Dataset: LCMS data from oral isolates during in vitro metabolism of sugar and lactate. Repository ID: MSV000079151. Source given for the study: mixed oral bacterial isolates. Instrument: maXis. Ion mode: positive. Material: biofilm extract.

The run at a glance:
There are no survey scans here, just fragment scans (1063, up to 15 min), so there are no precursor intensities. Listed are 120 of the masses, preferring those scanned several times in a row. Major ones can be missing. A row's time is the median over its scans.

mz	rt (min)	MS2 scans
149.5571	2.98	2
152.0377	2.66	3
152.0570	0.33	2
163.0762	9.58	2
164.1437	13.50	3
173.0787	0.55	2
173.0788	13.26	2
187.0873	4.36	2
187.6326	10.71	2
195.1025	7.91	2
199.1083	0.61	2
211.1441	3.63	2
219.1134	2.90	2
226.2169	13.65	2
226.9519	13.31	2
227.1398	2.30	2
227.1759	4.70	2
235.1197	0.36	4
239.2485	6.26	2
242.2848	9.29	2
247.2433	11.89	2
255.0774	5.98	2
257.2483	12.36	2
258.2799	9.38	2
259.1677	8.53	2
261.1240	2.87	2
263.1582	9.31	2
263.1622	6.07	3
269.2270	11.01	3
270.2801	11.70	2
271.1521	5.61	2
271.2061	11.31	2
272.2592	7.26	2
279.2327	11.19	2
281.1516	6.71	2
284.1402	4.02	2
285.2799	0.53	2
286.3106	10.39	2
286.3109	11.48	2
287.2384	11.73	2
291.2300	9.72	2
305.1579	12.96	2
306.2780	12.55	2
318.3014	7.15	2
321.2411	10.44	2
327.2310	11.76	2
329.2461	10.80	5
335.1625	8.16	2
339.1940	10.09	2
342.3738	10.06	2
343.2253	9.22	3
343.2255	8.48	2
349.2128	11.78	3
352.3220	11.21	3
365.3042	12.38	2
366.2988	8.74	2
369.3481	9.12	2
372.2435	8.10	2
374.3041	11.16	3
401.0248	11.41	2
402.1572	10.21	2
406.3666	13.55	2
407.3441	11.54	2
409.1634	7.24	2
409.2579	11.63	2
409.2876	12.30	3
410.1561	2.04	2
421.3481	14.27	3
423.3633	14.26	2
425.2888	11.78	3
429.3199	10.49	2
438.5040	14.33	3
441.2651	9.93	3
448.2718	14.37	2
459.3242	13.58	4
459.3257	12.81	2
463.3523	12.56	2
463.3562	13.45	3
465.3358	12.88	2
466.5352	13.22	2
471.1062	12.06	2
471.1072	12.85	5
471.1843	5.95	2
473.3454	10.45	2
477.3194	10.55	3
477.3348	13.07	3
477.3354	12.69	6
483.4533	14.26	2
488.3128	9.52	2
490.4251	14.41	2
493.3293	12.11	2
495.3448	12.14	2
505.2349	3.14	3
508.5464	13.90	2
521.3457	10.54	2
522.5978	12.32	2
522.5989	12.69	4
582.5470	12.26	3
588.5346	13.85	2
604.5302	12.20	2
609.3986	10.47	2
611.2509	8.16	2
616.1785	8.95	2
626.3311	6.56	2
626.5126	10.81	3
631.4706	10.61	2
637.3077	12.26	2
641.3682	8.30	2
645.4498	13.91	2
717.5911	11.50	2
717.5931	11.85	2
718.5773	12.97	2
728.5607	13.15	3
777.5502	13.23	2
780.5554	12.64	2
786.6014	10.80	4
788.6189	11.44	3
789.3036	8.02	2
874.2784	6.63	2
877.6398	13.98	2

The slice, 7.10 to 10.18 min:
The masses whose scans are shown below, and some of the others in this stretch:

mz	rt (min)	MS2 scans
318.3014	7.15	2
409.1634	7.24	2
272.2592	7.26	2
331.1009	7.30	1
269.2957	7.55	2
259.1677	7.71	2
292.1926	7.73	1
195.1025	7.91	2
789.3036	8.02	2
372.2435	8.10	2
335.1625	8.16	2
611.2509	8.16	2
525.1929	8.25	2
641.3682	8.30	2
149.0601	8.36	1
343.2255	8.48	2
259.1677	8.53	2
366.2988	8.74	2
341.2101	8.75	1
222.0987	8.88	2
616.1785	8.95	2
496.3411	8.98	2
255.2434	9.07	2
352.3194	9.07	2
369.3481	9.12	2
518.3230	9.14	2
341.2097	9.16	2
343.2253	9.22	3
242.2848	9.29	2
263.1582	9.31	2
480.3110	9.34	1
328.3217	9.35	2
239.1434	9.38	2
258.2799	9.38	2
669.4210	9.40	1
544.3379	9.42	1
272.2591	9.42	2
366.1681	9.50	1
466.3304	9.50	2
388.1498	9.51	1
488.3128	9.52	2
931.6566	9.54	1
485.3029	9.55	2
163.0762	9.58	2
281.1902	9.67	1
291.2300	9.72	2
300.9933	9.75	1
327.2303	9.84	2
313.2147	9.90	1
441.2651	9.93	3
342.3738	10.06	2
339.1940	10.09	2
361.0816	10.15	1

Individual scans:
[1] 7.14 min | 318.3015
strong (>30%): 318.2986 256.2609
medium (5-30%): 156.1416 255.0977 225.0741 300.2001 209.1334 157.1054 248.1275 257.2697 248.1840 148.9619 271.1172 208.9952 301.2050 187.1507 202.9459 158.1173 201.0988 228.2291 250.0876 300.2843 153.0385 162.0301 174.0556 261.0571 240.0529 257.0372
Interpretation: Tentative composition C18H40NO3+.

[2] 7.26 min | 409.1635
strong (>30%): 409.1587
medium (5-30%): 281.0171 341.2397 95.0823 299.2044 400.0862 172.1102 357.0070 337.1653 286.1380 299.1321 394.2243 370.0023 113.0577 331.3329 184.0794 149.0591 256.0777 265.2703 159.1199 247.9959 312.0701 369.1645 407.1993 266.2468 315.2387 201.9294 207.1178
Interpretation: Composition C22H26NaO6+; not identified further. This ion alone may not settle the call.

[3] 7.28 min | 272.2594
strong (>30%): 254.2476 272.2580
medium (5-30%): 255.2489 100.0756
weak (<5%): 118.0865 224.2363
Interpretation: C16H34NO2+; most likely C16H33NO2 as [M+H]+. No structure assigned. (p = 0.80).
Fragment ions: 272.2580 C16H34NO2+ (precursor) | 254.2476 C16H32NO+ loss of H2O | 100.0756 C5H10NO+
Chance of each structure for C16H33NO2 [M+H]+: CCCCCCCCCCCCN1CCOC(O)C1 (in silico) 11% | something else 89%

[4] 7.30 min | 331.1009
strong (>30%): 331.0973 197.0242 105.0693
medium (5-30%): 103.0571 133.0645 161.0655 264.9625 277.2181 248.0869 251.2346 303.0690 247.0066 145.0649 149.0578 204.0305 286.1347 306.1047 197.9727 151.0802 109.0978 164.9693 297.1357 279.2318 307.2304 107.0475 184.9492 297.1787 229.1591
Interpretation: [M+H]+ of C18H18O4S; a weak lead is 4,4'-Sulfonylbis[2-(prop-2-en-1-yl)phenol], C=CCc1cc(S(=O)(=O)c2ccc(O)c(CC=C)c2)ccc1O or something close to it.

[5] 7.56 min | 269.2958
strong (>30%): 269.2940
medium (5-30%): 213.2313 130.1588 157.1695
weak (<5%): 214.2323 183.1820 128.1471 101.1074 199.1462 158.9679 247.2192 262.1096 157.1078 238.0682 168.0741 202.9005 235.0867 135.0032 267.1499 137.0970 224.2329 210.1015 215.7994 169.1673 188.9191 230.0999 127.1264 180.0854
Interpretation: Tentative composition C17H37N2+. (p = 0.54).
Fragment ions: 269.2940 C17H37N2+ (precursor) | 213.2313 C13H29N2+ loss of C4H8 | 157.1695 C9H21N2+ | 130.1588 C8H20N+ | 101.1074 C5H13N2+

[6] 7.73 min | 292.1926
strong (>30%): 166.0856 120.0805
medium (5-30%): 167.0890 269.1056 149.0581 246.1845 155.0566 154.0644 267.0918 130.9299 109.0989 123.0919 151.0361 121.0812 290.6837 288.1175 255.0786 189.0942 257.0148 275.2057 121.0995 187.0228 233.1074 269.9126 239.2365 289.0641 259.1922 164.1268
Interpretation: Likely Phe-C8:0, CCCCCCCC(=O)NC(Cc1ccccc1)C(=O)O or a close isomer (C17H25NO3, [M+H]+). (p = 0.74).
Fragment ions: 246.1845 C16H24NO+ loss of CH2O2 | 166.0856 C9H12NO2+ | 164.1268 C7H18NO3+ | 154.0644 C11H8N+ | 149.0581 C9H9O2+ | 121.0995 C9H13+ | 120.0805 C8H10N+
Chance of each structure for C17H25NO3 [M+H]+: Phe-C8:0, CCCCCCCC(=O)NC(Cc1ccccc1)C(=O)O 43% | 2-[(3-ethyl-4-methylpentanoyl)amino]-3-phenylpropanoic acid, CCC(CC(=O)NC(Cc1ccccc1)C(=O)O)C(C)C 4% | 2-(5,5-dimethylhexanoylamino)-3-phenylpropanoic acid, CC(C)(C)CCCC(=O)NC(Cc1ccccc1)C(=O)O 4% | something else 49%

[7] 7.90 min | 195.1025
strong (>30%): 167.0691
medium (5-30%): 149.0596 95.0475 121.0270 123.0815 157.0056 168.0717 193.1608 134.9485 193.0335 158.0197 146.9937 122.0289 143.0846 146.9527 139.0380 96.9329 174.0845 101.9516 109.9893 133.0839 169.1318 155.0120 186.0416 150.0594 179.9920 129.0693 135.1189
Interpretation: C11H15O3+; most likely C11H14O3 as [M+H]+. No structure assigned. (p = 0.94).
Fragment ions: 167.0691 C9H11O3+ loss of C2H4 | 149.0596 C9H9O2+ loss of C2H6O | 139.0380 C7H7O3+ loss of C4H8 | 129.0693 C10H9+ | 123.0815 C8H11O+ loss of C3H4O2 | 121.0270 C7H5O2+ loss of C4H10O | 95.0475 C6H7O+
Chance of each structure for C11H14O3 [M+H]+: Butyl paraben, CCCCOC(=O)c1ccc(O)cc1 24% | Ethyl 4-ethoxybenzoate, CCOC(=O)c1ccc(OCC)cc1 15% | something else 61%

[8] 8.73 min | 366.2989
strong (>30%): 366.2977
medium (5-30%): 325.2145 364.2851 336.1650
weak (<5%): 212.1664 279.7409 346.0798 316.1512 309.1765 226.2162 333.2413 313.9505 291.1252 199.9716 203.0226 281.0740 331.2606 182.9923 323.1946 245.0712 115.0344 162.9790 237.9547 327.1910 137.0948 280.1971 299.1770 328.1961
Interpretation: Composition C20H41NNaO3+; not identified further. This ion alone may not settle the call.

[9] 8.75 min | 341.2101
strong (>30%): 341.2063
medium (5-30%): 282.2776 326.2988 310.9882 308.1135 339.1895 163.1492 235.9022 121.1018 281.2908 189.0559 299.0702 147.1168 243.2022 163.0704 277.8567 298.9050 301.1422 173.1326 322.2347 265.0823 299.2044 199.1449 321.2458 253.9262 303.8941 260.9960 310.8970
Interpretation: Low-mass fragments fit 163.1492 C12H19+, 121.1018 C9H13+.

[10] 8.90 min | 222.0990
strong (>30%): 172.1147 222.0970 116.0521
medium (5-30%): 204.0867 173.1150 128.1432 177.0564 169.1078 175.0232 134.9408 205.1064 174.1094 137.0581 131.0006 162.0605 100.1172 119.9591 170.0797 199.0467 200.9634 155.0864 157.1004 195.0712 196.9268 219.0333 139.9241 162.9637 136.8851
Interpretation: Tentative composition C9H20NOS2+. This scan alone may not settle the call. (p = 0.70).
Fragment ions: 222.0970 C9H20NOS2+ (precursor) | 204.0867 C9H18NS2+ loss of H2O | 172.1147 C9H18NS+ loss of H2OS | 128.1432 C8H18N+ loss of CH2OS2 | 116.0521 C5H10NS+
Chance of each structure for C9H19NOS2 [M+H]+: hydroxy N,N-dibutylcarbamodithioate, CCCCN(CCCC)C(=S)SO 34% | something else 66%

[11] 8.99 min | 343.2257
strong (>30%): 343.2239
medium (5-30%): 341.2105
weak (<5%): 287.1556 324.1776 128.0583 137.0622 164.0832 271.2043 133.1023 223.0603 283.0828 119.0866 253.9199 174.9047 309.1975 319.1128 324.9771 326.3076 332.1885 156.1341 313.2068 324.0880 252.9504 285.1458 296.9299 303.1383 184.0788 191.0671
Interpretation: Tentative composition C20H32NaO3+. This ion alone may not settle the call.

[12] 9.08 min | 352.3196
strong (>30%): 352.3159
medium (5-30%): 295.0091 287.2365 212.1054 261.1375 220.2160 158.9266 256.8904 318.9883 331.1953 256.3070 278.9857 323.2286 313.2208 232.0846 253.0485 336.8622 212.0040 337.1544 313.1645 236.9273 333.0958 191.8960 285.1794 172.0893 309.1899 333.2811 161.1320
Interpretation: Tentative composition C22H42NO2+. This ion alone may not settle the call.

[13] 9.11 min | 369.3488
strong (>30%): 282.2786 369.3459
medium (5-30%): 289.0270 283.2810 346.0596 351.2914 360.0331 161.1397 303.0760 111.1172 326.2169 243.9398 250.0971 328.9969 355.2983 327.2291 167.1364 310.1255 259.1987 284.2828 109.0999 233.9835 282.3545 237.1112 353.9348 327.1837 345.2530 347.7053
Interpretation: Tentative composition C22H45N2O2+. (p = 0.79).
Fragment ions: 369.3459 C22H45N2O2+ (precursor) | 282.2786 C18H36NO+ loss of C4H9NO | 111.1172 C8H15+ | 109.0999 C8H13+
Chance of each structure for C22H44N2O2 [M+H]+: N-(2-morpholin-4-ylethyl)hexadecanamide, CCCCCCCCCCCCCCCC(=O)NCCN1CCOCC1 18% | N-(1-amino-2-hydroxybutan-2-yl)octadec-9-enamide, CCCCCCCCC=CCCCCCCCC(=O)NC(O)(CC)CN 3% | something else 79%

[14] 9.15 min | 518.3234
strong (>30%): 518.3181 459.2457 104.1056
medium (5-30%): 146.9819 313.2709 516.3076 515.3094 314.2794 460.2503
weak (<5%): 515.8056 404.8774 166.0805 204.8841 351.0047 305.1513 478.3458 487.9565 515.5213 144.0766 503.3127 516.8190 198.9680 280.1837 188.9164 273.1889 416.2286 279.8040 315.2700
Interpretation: Probably LPC 16:0, C24H50NO7P, as [M+Na]+. (p = 0.72).
Fragment ions: 518.3181 C24H50NNaO7P+ (precursor) | 459.2457 C21H41NaO7P+ loss of C3H9N | 315.2700 C22H35O+ | 313.2709 C19H37O3+ | 146.9819 C2H5NaO4P+ | 104.1056 C5H14NO+

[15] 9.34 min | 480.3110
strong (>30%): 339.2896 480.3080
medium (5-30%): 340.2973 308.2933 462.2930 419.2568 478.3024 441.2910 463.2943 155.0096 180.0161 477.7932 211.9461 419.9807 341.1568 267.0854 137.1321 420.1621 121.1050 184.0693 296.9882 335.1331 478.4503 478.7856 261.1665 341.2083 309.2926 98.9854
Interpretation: Composition C23H47NO7P+; not identified further. (p = 0.99).
Fragment ions: 462.2930 C23H45NO6P+ loss of H2O | 419.2568 C21H40O6P+ loss of C2H7NO | 341.2083 C15H34O6P+ | 339.2896 C21H39O3+ | 308.2933 C20H38NO+ | 155.0096 C3H8O5P+ | 137.1321 C10H17+ | 98.9854 H4O4P+

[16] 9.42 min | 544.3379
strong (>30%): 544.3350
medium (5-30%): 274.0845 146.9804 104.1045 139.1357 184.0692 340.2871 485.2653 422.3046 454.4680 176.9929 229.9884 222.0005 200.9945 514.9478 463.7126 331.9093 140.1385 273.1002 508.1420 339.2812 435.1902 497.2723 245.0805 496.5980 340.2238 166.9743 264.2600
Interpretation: Tentative composition C26H52NNaO7P+. This ion alone may not settle the call.

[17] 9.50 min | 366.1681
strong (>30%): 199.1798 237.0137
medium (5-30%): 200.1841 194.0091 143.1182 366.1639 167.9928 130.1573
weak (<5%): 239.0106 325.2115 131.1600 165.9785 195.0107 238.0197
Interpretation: C18H28N3OS2+; most likely C18H27N3OS2 as [M+H]+. No structure assigned. (p = 0.96). Class: Benzothiazoles.
Fragment ions: 366.1639 C18H28N3OS2+ (precursor) | 237.0137 C10H9N2OS2+ | 199.1798 C11H23N2O+ | 194.0091 C9H8NS2+ | 167.9928 C7H6NS2+ | 143.1182 C7H15N2O+ | 130.1573 C8H20N+

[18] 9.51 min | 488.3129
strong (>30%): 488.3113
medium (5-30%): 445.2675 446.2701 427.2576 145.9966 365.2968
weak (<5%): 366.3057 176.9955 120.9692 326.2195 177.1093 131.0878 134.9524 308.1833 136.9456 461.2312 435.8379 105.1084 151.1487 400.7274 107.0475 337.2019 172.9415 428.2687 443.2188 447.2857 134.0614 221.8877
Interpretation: Tentatively the lipid LPE O-18:1 (C23H48NO6P, [M+Na]+). (p = 0.63).
Fragment ions: 488.3113 C23H48NNaO6P+ (precursor) | 445.2675 C21H43NaO6P+ loss of C2H5N | 427.2576 C21H41NaO5P+ loss of C2H7NO | 151.1487 C11H19+ | 145.9966 C2H6NNaO3P+ | 134.0614 C8H8NO+ | 120.9692 C2H2O4P+

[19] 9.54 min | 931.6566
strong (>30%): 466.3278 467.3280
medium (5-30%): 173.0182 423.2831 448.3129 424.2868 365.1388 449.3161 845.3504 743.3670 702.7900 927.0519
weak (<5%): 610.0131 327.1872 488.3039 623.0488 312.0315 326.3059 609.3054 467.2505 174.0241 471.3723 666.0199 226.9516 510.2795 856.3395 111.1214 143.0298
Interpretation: Appears at about the same time as scan 18, and the two masses fit one molecule, C23H48NO6P, as [M+Na]+ there and [2M+H]+ here. So this ion is probably C46H97N2O12P2+.
Fragment ions: 326.3059 C20H40NO2+ | 226.9516 C4H5O7P2+ | 173.0182 C5H5N2O5+

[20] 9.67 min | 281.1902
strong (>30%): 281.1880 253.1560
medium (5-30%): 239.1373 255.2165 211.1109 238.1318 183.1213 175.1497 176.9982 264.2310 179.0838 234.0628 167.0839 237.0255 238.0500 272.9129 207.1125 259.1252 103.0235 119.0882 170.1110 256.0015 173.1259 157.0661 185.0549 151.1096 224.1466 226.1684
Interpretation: Mass differences fit C2H4 to 253.1560.

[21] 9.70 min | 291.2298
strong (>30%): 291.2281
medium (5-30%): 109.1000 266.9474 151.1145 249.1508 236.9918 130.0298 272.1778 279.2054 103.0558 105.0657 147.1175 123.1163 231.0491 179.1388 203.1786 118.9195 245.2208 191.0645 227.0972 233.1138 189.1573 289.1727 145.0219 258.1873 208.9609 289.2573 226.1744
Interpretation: Tentative composition C19H31O2+. This scan alone may not settle the call.

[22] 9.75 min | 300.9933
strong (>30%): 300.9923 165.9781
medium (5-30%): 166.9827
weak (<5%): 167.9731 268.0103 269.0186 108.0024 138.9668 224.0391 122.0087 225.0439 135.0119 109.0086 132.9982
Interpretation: C14H9N2S3+; most likely C14H8N2S3 as [M+H]+. No structure assigned. (p = 0.95).
Fragment ions: 300.9923 C14H9N2S3+ (precursor) | 269.0186 C14H9N2S2+ loss of S | 165.9781 C7H4NS2+
Chance of each structure for C14H8N2S3 [M+H]+: 2-(1,3-benzothiazol-2-ylsulfanyl)-1,3-benzothiazole, c1ccc2sc(Sc3nc4ccccc4s3)nc2c1 35% | 1-isothiocyanato-4-(4-isothiocyanatophenyl)sulfanylbenzene, S=C=Nc1ccc(Sc2ccc(N=C=S)cc2)cc1 6% | something else 59%

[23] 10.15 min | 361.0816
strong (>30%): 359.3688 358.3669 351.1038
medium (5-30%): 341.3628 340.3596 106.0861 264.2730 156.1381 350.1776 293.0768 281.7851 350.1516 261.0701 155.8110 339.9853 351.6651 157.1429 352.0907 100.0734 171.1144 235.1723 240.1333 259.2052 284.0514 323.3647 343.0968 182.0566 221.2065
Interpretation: Low-mass fragments fit 157.1429 C7H17N4+, 106.0861 C4H12NO2+.

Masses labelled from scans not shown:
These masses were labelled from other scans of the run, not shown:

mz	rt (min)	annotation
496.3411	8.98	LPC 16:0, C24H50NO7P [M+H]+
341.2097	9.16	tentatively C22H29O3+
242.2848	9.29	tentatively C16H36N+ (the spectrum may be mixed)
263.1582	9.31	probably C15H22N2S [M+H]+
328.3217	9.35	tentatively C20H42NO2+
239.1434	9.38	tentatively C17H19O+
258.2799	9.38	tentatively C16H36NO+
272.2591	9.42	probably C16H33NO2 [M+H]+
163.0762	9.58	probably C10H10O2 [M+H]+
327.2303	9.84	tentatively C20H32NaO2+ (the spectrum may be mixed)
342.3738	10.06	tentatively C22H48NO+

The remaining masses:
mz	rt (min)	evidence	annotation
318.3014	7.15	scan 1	tentatively C18H40NO3+
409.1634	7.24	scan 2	probably C22H26NaO6+
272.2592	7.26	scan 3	probably C16H33NO2 [M+H]+
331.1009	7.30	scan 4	tentatively 4,4'-Sulfonylbis[2-(prop-2-en-1-yl)phenol] or an isomer, C18H18O4S [M+H]+, usually a lab contaminant
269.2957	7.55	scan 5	tentatively C17H37N2+
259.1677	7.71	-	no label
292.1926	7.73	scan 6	likely Phe-C8:0 or an isomer, C17H25NO3 [M+H]+
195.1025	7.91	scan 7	probably C11H14O3 [M+H]+
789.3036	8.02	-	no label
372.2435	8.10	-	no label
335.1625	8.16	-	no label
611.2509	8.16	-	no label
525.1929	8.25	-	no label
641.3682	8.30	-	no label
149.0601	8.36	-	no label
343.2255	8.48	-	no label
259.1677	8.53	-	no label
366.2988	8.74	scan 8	probably C20H41NNaO3+
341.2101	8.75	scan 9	no label
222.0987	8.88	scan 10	tentatively C9H20NOS2+
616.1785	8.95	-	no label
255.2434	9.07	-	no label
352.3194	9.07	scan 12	tentatively C22H42NO2+
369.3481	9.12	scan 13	tentatively C22H45N2O2+
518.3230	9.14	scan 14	likely LPC 16:0, C24H50NO7P [M+Na]+
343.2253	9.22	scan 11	tentatively C20H32NaO3+
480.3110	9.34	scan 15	C23H47NO7P+
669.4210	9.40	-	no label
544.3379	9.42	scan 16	tentatively C26H52NNaO7P+
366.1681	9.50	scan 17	probably C18H27N3OS2 [M+H]+
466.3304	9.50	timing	probably [M+H]+ of the molecule that gives 488.3128 (tentatively LPE O-18:1)
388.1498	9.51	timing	probably [M+Na]+ of the molecule that gives 366.1681 (C18H27N3OS2)
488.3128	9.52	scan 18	tentatively LPE O-18:1, C23H48NO6P [M+Na]+
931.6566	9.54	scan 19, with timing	probably [2M+H]+ of the molecule that gives 488.3128 (tentatively LPE O-18:1)
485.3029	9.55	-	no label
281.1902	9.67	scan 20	no label
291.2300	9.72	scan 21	tentatively C19H31O2+
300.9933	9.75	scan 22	probably C14H8N2S3 [M+H]+
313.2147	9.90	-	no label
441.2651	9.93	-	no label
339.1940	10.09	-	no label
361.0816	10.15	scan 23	no label

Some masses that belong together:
- At 9.50 min, 2 masses probably come from one molecule, C18H27N3OS2: 366.1681 [M+H]+ and 388.1498 [M+Na]+.
- At 9.52 min, 3 masses probably come from one molecule, tentatively LPE O-18:1 (C23H48NO6P): 488.3128 [M+Na]+, 466.3304 [M+H]+ and 931.6566 [2M+H]+.